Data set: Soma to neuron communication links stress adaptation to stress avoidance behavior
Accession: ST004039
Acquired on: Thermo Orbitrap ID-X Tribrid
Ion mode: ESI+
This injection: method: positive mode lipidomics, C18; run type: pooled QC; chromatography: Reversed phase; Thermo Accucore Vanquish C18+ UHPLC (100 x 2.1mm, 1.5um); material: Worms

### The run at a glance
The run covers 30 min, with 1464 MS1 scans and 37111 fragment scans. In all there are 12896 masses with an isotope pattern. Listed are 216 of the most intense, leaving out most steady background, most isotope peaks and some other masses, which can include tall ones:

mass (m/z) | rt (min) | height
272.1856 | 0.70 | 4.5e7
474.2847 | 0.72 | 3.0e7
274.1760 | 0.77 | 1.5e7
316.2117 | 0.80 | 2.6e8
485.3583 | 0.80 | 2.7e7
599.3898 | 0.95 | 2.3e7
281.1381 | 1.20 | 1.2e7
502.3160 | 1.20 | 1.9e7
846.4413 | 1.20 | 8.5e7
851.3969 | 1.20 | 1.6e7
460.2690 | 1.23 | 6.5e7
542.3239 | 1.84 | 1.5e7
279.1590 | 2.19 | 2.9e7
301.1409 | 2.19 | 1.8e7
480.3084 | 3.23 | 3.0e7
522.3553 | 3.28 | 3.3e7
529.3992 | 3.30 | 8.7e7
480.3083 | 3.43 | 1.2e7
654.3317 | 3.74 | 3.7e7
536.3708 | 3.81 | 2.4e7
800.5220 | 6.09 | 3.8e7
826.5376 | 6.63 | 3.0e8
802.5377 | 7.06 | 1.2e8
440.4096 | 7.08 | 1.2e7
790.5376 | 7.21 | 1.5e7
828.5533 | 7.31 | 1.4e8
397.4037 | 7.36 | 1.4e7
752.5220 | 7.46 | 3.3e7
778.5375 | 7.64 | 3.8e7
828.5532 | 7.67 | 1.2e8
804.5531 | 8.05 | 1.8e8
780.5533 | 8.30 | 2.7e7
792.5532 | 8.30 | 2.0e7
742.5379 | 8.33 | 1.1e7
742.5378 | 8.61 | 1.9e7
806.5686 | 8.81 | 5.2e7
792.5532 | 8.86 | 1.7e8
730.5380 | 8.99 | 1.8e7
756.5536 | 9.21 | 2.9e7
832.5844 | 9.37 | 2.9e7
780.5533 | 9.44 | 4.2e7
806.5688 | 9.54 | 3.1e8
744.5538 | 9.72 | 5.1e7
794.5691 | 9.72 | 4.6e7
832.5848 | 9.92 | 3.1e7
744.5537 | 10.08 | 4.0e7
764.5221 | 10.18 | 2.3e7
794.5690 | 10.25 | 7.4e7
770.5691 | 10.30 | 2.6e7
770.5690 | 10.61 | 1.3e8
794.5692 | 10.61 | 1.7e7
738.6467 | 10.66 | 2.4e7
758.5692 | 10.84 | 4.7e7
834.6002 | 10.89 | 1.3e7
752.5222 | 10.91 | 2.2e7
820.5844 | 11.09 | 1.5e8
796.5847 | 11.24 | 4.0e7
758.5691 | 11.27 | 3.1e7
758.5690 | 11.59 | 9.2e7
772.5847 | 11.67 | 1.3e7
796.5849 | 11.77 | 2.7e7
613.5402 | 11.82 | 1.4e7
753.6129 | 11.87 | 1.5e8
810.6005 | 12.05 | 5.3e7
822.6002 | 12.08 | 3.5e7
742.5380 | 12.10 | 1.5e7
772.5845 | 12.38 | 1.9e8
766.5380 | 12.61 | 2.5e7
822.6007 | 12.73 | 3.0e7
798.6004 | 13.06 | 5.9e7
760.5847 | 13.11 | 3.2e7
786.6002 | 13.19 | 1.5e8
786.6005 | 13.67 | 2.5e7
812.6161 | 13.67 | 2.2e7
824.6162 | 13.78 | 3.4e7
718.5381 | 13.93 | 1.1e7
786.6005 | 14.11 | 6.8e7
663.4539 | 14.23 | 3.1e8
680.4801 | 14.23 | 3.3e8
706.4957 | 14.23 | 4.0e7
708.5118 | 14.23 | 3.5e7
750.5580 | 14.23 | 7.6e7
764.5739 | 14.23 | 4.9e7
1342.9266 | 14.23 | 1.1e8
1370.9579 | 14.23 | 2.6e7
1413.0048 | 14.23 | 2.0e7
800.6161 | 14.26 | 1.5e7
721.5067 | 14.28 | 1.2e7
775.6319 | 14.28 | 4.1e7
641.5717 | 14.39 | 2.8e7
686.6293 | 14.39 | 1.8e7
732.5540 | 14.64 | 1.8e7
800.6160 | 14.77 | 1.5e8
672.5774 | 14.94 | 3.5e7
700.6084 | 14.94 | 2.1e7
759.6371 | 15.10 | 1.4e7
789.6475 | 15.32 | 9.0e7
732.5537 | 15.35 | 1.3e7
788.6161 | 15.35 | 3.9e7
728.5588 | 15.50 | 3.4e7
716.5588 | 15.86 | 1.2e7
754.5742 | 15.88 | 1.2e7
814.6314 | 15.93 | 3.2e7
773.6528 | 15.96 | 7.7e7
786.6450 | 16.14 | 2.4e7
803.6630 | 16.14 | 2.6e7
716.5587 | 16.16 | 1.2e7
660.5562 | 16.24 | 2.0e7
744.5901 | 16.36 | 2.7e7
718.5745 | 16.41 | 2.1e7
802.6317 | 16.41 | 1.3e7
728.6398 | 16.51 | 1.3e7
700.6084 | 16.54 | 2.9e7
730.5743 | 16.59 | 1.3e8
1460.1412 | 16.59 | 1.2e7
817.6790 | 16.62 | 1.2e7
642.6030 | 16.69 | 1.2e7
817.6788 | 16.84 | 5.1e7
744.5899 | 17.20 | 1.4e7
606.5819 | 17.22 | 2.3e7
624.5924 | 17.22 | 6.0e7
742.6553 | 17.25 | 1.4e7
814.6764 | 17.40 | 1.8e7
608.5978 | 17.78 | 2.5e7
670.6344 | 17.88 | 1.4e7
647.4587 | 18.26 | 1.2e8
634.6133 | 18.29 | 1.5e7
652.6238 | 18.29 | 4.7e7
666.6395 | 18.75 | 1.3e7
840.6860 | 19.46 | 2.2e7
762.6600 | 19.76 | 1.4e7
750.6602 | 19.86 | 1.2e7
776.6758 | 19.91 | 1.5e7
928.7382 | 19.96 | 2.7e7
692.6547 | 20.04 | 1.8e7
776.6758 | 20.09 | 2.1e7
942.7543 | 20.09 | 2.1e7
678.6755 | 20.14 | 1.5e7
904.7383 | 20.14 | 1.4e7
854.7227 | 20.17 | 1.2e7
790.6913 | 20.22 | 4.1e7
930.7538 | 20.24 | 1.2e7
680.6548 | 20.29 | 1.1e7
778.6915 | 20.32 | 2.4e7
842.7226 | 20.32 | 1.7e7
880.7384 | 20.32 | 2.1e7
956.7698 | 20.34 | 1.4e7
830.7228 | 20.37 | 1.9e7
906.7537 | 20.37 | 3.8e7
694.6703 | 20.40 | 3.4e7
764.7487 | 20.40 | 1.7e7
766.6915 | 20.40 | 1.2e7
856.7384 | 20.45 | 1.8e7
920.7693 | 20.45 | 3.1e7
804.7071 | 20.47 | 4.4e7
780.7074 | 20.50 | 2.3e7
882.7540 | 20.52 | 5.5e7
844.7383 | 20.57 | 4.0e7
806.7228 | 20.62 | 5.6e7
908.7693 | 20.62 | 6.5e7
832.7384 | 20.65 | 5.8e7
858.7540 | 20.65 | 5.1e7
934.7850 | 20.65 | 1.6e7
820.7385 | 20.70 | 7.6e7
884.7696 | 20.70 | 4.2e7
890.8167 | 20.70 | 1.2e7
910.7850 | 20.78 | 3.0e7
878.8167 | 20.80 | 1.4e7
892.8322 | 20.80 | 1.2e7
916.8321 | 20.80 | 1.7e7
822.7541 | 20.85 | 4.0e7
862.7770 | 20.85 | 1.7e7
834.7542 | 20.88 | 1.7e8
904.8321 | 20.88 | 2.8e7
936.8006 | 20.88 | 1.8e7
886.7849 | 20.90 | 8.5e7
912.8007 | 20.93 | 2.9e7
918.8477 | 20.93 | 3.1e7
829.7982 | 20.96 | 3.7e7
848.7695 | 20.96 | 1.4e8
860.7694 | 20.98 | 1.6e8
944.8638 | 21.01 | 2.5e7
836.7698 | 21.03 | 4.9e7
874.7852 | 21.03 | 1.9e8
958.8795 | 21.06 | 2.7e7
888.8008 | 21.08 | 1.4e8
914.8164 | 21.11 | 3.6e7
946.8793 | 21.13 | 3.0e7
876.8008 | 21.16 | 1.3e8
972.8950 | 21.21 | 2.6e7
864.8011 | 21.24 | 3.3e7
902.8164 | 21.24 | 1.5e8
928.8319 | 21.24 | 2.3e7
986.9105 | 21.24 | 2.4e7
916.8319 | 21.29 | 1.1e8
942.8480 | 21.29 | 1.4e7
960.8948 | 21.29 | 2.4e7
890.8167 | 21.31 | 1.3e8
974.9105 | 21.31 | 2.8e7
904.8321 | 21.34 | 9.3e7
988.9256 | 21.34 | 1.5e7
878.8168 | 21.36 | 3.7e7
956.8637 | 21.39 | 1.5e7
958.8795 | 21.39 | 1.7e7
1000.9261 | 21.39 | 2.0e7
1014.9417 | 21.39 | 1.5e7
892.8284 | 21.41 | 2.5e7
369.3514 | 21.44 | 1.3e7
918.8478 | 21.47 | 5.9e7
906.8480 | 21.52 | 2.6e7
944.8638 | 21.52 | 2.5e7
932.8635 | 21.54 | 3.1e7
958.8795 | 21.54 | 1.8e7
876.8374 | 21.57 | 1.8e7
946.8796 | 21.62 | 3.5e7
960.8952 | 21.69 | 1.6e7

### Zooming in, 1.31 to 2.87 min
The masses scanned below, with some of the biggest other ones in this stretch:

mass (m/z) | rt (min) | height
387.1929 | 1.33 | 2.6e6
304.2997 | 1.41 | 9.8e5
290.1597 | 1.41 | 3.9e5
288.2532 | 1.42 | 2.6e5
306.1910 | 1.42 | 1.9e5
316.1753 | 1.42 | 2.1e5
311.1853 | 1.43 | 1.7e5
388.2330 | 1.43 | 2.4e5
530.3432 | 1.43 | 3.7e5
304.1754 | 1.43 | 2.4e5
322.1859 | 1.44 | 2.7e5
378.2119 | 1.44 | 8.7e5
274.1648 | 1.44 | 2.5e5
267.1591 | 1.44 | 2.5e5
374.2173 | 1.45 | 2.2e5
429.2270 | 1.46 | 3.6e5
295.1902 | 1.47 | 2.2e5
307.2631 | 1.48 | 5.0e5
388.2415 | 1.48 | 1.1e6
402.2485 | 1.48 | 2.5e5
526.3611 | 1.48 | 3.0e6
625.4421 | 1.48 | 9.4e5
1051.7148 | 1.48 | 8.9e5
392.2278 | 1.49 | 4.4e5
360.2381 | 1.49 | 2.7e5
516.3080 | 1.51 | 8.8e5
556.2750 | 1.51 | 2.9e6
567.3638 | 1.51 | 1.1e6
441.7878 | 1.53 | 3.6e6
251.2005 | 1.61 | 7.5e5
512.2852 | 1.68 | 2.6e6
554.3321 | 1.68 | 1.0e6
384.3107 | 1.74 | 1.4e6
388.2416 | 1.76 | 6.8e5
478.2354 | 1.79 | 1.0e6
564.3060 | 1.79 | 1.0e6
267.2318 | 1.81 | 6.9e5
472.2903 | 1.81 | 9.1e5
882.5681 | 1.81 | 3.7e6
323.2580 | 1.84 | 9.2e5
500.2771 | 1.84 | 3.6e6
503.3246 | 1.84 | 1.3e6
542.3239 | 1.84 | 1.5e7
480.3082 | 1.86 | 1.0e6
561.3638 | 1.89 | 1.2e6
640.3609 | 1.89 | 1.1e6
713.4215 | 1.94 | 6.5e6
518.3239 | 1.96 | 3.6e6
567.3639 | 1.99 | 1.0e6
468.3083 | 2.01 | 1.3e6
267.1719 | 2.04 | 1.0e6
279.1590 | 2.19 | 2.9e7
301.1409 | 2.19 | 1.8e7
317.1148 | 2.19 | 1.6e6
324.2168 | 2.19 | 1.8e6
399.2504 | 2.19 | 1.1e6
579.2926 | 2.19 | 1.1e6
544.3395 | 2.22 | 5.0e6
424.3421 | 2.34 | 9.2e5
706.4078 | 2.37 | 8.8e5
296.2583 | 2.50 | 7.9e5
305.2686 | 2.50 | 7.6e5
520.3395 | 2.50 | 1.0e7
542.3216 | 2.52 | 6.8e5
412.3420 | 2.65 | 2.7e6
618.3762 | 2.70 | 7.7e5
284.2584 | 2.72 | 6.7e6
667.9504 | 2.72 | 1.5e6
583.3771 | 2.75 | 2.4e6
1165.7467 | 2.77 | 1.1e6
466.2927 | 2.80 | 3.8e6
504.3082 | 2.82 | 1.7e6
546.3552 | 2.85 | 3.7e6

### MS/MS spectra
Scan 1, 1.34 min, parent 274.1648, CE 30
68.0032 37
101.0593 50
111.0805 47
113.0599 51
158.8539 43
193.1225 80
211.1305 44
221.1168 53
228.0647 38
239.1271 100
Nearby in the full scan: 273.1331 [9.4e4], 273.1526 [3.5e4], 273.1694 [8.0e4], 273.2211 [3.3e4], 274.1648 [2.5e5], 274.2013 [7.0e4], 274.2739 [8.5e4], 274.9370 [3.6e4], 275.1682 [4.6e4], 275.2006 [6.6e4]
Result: Ion C13H24NO5+, likely [M+NH4]+ of C13H20O5; structure open. (p = 0.94).
Fragment ions: m/z 239.1271 C13H19O4+ (H2O + NH3 lost); m/z 221.1168 C13H17O3+ (2 H2O + NH3 lost); m/z 193.1225 C12H17O2+; m/z 113.0599 C6H9O2+ (C7H15NO3 lost); m/z 111.0805 C7H11O+ (C6H13NO4 lost); m/z 101.0593 C5H9O2+ (C8H15NO3 lost)

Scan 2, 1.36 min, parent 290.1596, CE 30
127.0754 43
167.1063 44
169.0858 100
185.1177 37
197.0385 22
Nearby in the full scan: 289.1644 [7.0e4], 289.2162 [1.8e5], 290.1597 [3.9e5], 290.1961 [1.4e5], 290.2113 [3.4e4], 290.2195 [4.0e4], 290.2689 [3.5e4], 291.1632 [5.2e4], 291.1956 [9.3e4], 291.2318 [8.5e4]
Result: The ion is C13H24NO6+. (p = 0.92).
Fragment ions: m/z 185.1177 C10H17O3+ (C3H7NO3 lost); m/z 169.0858 C9H13O3+ (C4H11NO3 lost); m/z 167.1063 C10H15O2+ (C3H9NO4 lost); m/z 127.0754 C7H11O2+ (C6H13NO4 lost)

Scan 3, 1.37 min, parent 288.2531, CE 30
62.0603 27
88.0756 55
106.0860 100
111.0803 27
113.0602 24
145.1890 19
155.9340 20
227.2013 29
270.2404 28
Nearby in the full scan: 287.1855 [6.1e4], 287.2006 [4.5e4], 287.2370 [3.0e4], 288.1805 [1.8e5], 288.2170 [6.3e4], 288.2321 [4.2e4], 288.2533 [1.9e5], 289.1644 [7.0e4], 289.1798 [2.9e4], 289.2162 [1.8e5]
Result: Lauryl diethanolamide, CCCCCCCCCCCC(=O)N(CCO)CCO or a close isomer (C16H33NO3, [M+H]+). (p = 0.94). Class: Fatty Acyls.
Ranked candidates for C16H33NO3 [M+H]+: Lauryl diethanolamide, CCCCCCCCCCCC(=O)N(CCO)CCO: 15%; not listed: 85%
Fragment ions: m/z 113.0602 C6H9O2+; m/z 111.0803 C7H11O+; m/z 106.0860 C4H12NO2+ (C12H22O lost); m/z 88.0756 C4H10NO+; m/z 62.0603 C2H8NO+

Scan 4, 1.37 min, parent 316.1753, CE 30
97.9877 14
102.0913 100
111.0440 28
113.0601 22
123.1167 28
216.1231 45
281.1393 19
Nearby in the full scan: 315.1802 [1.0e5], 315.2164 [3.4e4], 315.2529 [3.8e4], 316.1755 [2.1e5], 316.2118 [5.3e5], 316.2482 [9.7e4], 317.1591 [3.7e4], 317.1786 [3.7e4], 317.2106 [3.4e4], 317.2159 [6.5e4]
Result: Best ion formula, uncertain: C15H26NO6+. (p = 0.81) The spectrum may be mixed.
Fragment ions: m/z 216.1231 C10H18NO4+ (C5H8O2 lost); m/z 123.1167 C9H15+ (C6H11NO6 lost); m/z 113.0601 C6H9O2+; m/z 111.0440 C6H7O2+; m/z 102.0913 C5H12NO+; m/z 97.9877 C3NO3+

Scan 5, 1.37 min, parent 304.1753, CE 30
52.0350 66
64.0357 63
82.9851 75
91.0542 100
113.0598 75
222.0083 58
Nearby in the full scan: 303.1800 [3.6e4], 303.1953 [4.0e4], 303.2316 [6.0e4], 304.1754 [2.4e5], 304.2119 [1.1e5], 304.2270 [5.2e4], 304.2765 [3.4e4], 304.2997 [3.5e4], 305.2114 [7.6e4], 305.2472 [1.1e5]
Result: Best ion formula, uncertain: C14H26NO6+. A better scan would help confirm this. The spectrum may be mixed.

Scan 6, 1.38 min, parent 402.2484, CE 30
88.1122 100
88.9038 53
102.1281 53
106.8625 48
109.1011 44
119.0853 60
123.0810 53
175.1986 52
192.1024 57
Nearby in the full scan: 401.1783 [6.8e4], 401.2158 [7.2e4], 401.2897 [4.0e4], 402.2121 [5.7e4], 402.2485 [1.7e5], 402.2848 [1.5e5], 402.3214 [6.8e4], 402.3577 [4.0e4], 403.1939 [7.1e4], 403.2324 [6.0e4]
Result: Best ion formula, uncertain: C20H36NO7+. This ion alone may not settle the call. (p = 0.71) The spectrum may be mixed.
Fragment ions: m/z 192.1024 C11H14NO2+; m/z 123.0810 C8H11O+; m/z 119.0853 C9H11+; m/z 109.1011 C8H13+; m/z 102.1281 C6H16N+; m/z 88.1122 C5H14N+

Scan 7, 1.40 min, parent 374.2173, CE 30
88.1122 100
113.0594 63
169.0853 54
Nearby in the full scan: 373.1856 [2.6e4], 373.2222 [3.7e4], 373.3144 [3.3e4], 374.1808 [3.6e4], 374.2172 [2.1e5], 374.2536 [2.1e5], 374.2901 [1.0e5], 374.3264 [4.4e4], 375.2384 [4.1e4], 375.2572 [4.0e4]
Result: Best ion formula, uncertain: C18H32NO7+. A better scan would help confirm this. (p = 0.84) The spectrum may be mixed.
Fragment ions: m/z 169.0853 C9H13O3+; m/z 113.0594 C6H9O2+; m/z 88.1122 C5H14N+

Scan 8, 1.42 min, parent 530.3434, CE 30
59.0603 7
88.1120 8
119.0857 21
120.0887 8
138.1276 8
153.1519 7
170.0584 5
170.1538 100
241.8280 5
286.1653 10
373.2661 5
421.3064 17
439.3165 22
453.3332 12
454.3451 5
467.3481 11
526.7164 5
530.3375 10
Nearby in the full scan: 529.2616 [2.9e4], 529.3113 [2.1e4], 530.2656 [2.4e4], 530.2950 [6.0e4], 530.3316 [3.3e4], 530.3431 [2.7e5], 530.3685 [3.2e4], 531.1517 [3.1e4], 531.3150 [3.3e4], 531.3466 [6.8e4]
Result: Low-mass fragments fit 170.1538 C10H20NO+, 138.1276 C9H16N+, 119.0857 C9H11+, 88.1120 C5H14N+, 59.0603 C2H7N2+.

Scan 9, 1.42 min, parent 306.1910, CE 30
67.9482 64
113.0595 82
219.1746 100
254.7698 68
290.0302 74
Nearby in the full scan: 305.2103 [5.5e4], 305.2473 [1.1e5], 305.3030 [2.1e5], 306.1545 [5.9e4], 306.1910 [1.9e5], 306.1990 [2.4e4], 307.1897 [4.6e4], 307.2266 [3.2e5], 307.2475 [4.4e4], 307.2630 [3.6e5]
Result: Best ion formula, uncertain: C14H28NO6+. A better scan would help confirm this. Much of the strong signal is not assigned to this ion.

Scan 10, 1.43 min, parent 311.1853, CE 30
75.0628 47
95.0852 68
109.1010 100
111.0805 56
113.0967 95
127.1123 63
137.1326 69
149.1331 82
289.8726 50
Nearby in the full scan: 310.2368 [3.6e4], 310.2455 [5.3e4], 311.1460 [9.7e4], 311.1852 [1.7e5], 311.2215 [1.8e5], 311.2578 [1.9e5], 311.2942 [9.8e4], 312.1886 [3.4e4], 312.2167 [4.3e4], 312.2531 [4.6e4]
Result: Best ion formula, uncertain: C17H27O5+. A better scan would help confirm this. (p = 0.70) The spectrum may be mixed.
Fragment ions: m/z 149.1331 C11H17+ (C6H10O5 lost); m/z 137.1326 C10H17+ (C7H10O5 lost); m/z 127.1123 C8H15O+ (C9H12O4 lost); m/z 113.0967 C7H13O+ (C10H14O4 lost); m/z 111.0805 C7H11O+; m/z 109.1010 C8H13+; m/z 95.0852 C7H11+

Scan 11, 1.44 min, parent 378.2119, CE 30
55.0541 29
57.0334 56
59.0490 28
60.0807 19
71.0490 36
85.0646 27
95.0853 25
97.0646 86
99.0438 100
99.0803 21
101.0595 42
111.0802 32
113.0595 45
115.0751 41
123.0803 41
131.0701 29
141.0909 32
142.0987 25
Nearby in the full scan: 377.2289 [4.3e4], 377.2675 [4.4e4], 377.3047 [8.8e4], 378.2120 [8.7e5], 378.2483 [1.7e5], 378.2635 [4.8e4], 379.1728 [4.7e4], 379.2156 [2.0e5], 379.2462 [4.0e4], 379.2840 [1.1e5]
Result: The ion is C17H32NO8+. (p = 0.91).
Fragment ions: m/z 141.0909 C8H13O2+; m/z 131.0701 C6H11O3+; m/z 123.0803 C8H11O+; m/z 115.0751 C6H11O2+; m/z 113.0595 C6H9O2+; m/z 111.0802 C7H11O+; m/z 101.0595 C5H9O2+; m/z 99.0803 C6H11O+; m/z 99.0438 C5H7O2+; m/z 97.0646 C6H9O+; m/z 95.0853 C7H11+; m/z 85.0646 C5H9O+; m/z 71.0490 C4H7O+; m/z 59.0490 C3H7O+; m/z 57.0334 C3H5O+; m/z 55.0541 C4H7+

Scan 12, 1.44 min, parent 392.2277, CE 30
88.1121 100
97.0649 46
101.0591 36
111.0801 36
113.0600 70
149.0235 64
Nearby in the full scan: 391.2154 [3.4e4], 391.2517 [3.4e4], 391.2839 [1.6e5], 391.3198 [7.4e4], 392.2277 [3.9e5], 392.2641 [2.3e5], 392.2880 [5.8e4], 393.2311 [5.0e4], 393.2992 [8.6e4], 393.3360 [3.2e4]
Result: Best ion formula, uncertain: C18H34NO8+. (p = 0.55) The spectrum may be mixed.
Fragment ions: m/z 149.0235 C8H5O3+; m/z 113.0600 C6H9O2+; m/z 111.0801 C7H11O+; m/z 101.0591 C5H9O2+; m/z 97.0649 C6H9O+; m/z 88.1121 C5H14N+

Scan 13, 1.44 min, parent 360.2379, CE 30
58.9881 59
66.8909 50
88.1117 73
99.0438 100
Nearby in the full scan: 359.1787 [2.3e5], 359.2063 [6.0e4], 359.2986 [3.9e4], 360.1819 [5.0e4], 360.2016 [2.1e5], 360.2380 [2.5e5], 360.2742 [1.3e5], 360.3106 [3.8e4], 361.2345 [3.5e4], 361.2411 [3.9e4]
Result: Best ion formula, uncertain: C18H34NO6+. (p = 0.64) The spectrum may be mixed.
Fragment ions: m/z 99.0438 C5H7O2+; m/z 88.1117 C5H14N+

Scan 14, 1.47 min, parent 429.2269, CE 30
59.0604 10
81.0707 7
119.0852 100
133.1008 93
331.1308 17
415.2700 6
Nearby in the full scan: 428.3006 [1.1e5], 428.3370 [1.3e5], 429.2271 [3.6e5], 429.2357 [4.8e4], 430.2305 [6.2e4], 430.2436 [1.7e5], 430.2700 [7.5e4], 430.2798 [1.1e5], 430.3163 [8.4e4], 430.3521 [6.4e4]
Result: Best ion formula, uncertain: C25H33O6+. A better scan would help confirm this. (p = 0.87).
Fragment ions: m/z 133.1008 C10H13+; m/z 119.0852 C9H11+; m/z 81.0707 C6H9+

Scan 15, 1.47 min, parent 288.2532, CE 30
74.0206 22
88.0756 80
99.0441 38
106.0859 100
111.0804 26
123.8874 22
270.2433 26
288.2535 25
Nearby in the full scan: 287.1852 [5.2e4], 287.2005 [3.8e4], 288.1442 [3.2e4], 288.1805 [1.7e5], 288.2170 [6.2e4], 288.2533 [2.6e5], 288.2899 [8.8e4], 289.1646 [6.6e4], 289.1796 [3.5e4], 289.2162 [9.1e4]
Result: Lauryl diethanolamide, CCCCCCCCCCCC(=O)N(CCO)CCO or a close isomer (C16H33NO3, [M+H]+). (p = 0.91). Class: Fatty Acyls.
Ranked candidates for C16H33NO3 [M+H]+: Lauryl diethanolamide, CCCCCCCCCCCC(=O)N(CCO)CCO: 15%; not listed: 85%
Fragment ions: m/z 288.2535 C16H34NO3+ (precursor); m/z 111.0804 C7H11O+; m/z 106.0859 C4H12NO2+ (C12H22O lost); m/z 99.0441 C5H7O2+; m/z 88.0756 C4H10NO+

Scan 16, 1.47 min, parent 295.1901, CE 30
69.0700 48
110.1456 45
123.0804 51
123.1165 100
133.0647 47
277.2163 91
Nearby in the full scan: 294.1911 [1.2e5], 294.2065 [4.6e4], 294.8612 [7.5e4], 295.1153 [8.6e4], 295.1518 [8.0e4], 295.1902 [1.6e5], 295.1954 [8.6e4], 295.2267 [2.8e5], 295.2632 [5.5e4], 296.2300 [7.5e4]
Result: The ion is C17H27O4+. A better scan would help confirm this. (p = 0.97) The spectrum may be mixed.
Fragment ions: m/z 133.0647 C9H9O+ (C8H18O3 lost); m/z 123.1165 C9H15+ (C8H12O4 lost); m/z 123.0804 C8H11O+ (C9H16O3 lost); m/z 69.0700 C5H9+

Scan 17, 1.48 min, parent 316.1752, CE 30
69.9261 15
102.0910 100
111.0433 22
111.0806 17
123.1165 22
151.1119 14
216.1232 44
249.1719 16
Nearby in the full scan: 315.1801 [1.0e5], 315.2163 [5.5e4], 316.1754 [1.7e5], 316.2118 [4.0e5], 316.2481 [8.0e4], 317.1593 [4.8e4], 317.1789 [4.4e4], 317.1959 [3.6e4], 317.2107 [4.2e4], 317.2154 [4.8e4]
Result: Best ion formula, uncertain: C15H26NO6+. (p = 0.81) The spectrum may be mixed.
Fragment ions: m/z 216.1232 C10H18NO4+ (C5H8O2 lost); m/z 151.1119 C10H15O+ (C5H11NO5 lost); m/z 123.1165 C9H15+ (C6H11NO6 lost); m/z 111.0806 C7H11O+; m/z 111.0433 C6H7O2+; m/z 102.0910 C5H12NO+

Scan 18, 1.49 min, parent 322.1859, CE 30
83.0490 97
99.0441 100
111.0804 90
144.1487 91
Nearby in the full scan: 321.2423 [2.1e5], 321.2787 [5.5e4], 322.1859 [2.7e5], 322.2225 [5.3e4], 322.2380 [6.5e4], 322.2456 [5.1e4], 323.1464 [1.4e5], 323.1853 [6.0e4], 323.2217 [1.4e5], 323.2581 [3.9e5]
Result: Best ion formula, uncertain: C14H28NO7+. This ion alone may not settle the call. (p = 0.76).
Fragment ions: m/z 111.0804 C7H11O+; m/z 99.0441 C5H7O2+; m/z 83.0490 C5H7O+

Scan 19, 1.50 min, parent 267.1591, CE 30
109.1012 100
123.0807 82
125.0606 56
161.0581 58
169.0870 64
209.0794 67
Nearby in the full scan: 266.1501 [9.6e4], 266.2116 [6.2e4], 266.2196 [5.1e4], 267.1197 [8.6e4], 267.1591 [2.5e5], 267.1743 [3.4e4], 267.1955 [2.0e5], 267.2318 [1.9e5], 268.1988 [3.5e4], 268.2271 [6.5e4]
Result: Best ion formula, uncertain: C15H23O4+. The spectrum may be mixed.

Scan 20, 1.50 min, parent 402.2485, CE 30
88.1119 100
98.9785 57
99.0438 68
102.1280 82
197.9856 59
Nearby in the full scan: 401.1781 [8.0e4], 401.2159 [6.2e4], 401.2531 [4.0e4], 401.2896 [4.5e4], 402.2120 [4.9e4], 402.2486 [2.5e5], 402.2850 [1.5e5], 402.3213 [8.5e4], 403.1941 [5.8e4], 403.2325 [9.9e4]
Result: Best ion formula, uncertain: C20H36NO7+. This ion alone may not settle the call. (p = 0.72) The spectrum may be mixed.
Fragment ions: m/z 102.1280 C6H16N+; m/z 99.0438 C5H7O2+; m/z 88.1119 C5H14N+

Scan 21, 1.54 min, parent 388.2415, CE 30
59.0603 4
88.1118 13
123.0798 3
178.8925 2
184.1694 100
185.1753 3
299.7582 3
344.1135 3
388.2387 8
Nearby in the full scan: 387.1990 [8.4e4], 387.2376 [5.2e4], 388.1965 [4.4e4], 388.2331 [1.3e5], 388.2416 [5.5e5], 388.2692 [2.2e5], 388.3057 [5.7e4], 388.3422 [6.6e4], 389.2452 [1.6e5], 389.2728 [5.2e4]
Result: Ion C22H34N3OS+; neutral C22H33N3OS, RDBE 8; structure open.
Fragment ions: m/z 388.2387 C22H34N3OS+ (precursor); m/z 184.1694 C11H22NO+; m/z 88.1118 C5H14N+

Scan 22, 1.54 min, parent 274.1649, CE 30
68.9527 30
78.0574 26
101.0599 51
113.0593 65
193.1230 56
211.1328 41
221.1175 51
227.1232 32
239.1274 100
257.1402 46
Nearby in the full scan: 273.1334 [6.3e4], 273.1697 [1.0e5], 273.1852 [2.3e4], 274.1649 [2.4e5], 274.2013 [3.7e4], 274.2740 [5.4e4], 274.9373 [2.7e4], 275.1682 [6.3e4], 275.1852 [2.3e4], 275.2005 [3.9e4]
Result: Ion C13H24NO5+, likely [M+NH4]+ of C13H20O5; structure open. (p = 0.92).
Fragment ions: m/z 239.1274 C13H19O4+ (H2O + NH3 lost); m/z 221.1175 C13H17O3+ (2 H2O + NH3 lost); m/z 211.1328 C12H19O3+ (CH5NO2 lost); m/z 113.0593 C6H9O2+ (C7H15NO3 lost); m/z 101.0599 C5H9O2+ (C8H15NO3 lost)

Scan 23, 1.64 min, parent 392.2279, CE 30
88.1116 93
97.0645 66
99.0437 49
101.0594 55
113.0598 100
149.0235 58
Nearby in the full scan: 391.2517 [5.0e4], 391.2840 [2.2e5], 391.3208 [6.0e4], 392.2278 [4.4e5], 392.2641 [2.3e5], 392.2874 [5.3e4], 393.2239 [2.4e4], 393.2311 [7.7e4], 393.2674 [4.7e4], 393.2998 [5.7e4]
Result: Best ion formula, uncertain: C18H34NO8+. (p = 0.74).
Fragment ions: m/z 149.0235 C8H5O3+; m/z 113.0598 C6H9O2+; m/z 101.0594 C5H9O2+; m/z 99.0437 C5H7O2+; m/z 97.0645 C6H9O+; m/z 88.1116 C5H14N+

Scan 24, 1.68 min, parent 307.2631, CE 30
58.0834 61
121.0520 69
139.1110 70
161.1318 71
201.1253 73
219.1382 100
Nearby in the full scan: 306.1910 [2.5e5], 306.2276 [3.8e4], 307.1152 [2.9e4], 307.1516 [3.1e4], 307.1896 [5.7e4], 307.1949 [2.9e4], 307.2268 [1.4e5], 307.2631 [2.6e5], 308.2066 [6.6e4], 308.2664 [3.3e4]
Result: The ion is C20H35O2+. A better scan would help confirm this. Much of the strong signal is not assigned to this ion. The spectrum may be mixed.

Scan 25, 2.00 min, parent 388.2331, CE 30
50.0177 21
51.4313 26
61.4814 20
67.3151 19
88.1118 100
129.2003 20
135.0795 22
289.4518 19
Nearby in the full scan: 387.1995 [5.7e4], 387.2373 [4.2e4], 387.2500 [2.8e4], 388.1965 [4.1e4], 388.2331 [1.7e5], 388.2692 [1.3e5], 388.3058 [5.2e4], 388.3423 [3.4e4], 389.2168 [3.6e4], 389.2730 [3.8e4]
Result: Best ion formula, uncertain: C19H34NO7+. This ion alone may not settle the call. Much of the strong signal is not assigned to this ion. The spectrum may be mixed.

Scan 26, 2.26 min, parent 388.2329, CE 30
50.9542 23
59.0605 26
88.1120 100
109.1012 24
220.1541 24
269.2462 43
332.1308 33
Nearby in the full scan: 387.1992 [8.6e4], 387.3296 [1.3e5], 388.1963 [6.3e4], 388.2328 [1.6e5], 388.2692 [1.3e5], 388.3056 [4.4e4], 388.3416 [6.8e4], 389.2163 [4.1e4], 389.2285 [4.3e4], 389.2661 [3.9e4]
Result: Best ion formula, uncertain: C19H34NO7+. This ion alone may not settle the call. (p = 0.73) The spectrum may be mixed.
Fragment ions: m/z 269.2462 C17H33O2+ (C2HNO5 lost); m/z 220.1541 C10H22NO4+ (C9H12O3 lost); m/z 109.1012 C8H13+; m/z 88.1120 C5H14N+

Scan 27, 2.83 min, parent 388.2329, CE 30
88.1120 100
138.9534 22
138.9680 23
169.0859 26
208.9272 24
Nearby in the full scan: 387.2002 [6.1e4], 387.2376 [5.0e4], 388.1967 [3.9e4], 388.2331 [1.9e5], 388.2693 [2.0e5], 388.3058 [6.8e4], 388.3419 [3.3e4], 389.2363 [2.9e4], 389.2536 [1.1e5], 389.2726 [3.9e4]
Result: Best ion formula, uncertain: C19H34NO7+. This ion alone may not settle the call. (p = 0.76) The spectrum may be mixed.
Fragment ions: m/z 169.0859 C9H13O3+; m/z 88.1120 C5H14N+

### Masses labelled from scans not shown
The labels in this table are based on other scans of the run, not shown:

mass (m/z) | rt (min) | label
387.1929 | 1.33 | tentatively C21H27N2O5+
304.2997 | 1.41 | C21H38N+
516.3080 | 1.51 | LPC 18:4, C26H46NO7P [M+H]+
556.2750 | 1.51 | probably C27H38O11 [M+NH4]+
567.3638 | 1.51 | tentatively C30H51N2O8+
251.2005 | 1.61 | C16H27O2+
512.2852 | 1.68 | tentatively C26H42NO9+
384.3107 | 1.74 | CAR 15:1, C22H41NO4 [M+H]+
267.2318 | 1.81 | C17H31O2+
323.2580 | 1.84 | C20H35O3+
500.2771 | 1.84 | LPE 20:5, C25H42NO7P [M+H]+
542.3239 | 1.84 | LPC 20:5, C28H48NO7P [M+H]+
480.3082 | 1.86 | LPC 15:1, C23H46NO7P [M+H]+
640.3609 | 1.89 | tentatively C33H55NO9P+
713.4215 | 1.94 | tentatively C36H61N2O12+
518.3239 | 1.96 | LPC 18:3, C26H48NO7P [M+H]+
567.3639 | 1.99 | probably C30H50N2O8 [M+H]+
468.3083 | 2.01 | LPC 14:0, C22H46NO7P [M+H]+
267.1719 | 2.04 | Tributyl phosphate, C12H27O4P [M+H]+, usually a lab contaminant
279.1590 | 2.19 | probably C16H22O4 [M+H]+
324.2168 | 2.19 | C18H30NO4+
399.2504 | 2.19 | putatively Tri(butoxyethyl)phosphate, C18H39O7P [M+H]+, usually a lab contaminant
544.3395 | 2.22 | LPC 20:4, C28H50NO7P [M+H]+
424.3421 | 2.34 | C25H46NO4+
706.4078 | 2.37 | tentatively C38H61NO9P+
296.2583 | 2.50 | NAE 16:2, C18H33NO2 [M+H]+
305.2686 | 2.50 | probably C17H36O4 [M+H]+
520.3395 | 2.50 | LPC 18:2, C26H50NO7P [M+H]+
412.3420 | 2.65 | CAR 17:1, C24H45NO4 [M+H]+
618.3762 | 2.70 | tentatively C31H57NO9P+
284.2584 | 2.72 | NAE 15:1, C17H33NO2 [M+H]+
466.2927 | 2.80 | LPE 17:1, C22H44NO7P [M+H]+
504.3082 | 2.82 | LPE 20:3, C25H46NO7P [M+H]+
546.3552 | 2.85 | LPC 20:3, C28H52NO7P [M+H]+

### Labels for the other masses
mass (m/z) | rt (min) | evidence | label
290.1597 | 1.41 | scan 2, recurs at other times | C13H24NO6+ (perhaps background, or a peak's tail)
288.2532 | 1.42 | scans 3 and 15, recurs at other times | Lauryl diethanolamide or an isomer, C16H33NO3 [M+H]+, usually a lab contaminant (perhaps background, or a peak's tail)
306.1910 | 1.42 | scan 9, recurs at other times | tentatively C14H28NO6+ (the spectrum may be mixed) (perhaps background, or a peak's tail)
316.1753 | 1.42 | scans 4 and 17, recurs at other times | tentatively C15H26NO6+ (the spectrum may be mixed) (perhaps background, or a peak's tail)
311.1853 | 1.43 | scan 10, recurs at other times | tentatively C17H27O5+ (the spectrum may be mixed) (perhaps background, or a peak's tail)
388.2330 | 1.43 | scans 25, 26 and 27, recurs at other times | tentatively C19H34NO7+ (the spectrum may be mixed) (perhaps background, or a peak's tail)
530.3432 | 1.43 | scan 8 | not assigned
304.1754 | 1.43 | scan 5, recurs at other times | tentatively C14H26NO6+ (the spectrum may be mixed) (perhaps background, or a peak's tail)
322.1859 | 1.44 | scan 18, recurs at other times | tentatively C14H28NO7+ (perhaps background, or a peak's tail)
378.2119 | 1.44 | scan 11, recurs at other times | C17H32NO8+ (perhaps background, or a peak's tail)
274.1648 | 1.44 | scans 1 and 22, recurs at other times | probably C13H20O5 [M+NH4]+ (perhaps background, or a peak's tail)
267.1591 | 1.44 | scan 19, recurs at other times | tentatively C15H23O4+ (the spectrum may be mixed) (perhaps background, or a peak's tail)
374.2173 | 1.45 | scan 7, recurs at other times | tentatively C18H32NO7+ (the spectrum may be mixed) (perhaps background, or a peak's tail)
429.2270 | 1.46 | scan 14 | tentatively C25H33O6+
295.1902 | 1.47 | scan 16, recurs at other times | probably C17H27O4+ (the spectrum may be mixed) (perhaps background, or a peak's tail)
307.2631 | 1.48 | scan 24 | probably C20H35O2+ (the spectrum may be mixed)
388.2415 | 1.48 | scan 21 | C22H34N3OS+
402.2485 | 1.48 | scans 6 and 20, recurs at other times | tentatively C20H36NO7+ (the spectrum may be mixed) (perhaps background, or a peak's tail)
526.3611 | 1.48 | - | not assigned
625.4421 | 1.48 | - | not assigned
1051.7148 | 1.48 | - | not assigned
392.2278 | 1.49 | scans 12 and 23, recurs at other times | tentatively C18H34NO8+ (the spectrum may be mixed) (perhaps background, or a peak's tail)
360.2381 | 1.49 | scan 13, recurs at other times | tentatively C18H34NO6+ (the spectrum may be mixed) (perhaps background, or a peak's tail)
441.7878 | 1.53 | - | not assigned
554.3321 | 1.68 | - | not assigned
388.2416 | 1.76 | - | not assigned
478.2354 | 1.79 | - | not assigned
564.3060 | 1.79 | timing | probably [M+Na]+ of the molecule that gives 542.3239 (LPC 20:5)
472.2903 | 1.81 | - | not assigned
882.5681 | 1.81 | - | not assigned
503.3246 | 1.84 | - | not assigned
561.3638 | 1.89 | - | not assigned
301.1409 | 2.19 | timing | probably [M+Na]+ of the molecule that gives 279.1590 (C16H22O4)
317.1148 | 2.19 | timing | probably [M+K]+ of the molecule that gives 279.1590 (C16H22O4)
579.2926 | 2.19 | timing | probably [2M+Na]+ of the molecule that gives 279.1590 (C16H22O4)
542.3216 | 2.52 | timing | probably [M+Na]+ of the molecule that gives 520.3395 (LPC 18:2)
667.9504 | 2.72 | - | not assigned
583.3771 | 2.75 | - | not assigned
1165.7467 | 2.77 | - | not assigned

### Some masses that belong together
- At 1.84 min, 2 masses probably come from one molecule, LPC 20:5 (C28H48NO7P): 542.3239 [M+H]+ and 564.3060 [M+Na]+.
- At 2.19 min, 4 masses probably come from one molecule, C16H22O4: 279.1590 [M+H]+, 301.1409 [M+Na]+, 317.1148 [M+K]+ and 579.2926 [2M+Na]+.
- At 2.50 min, 2 masses probably come from one molecule, LPC 18:2 (C26H50NO7P): 520.3395 [M+H]+ and 542.3216 [M+Na]+.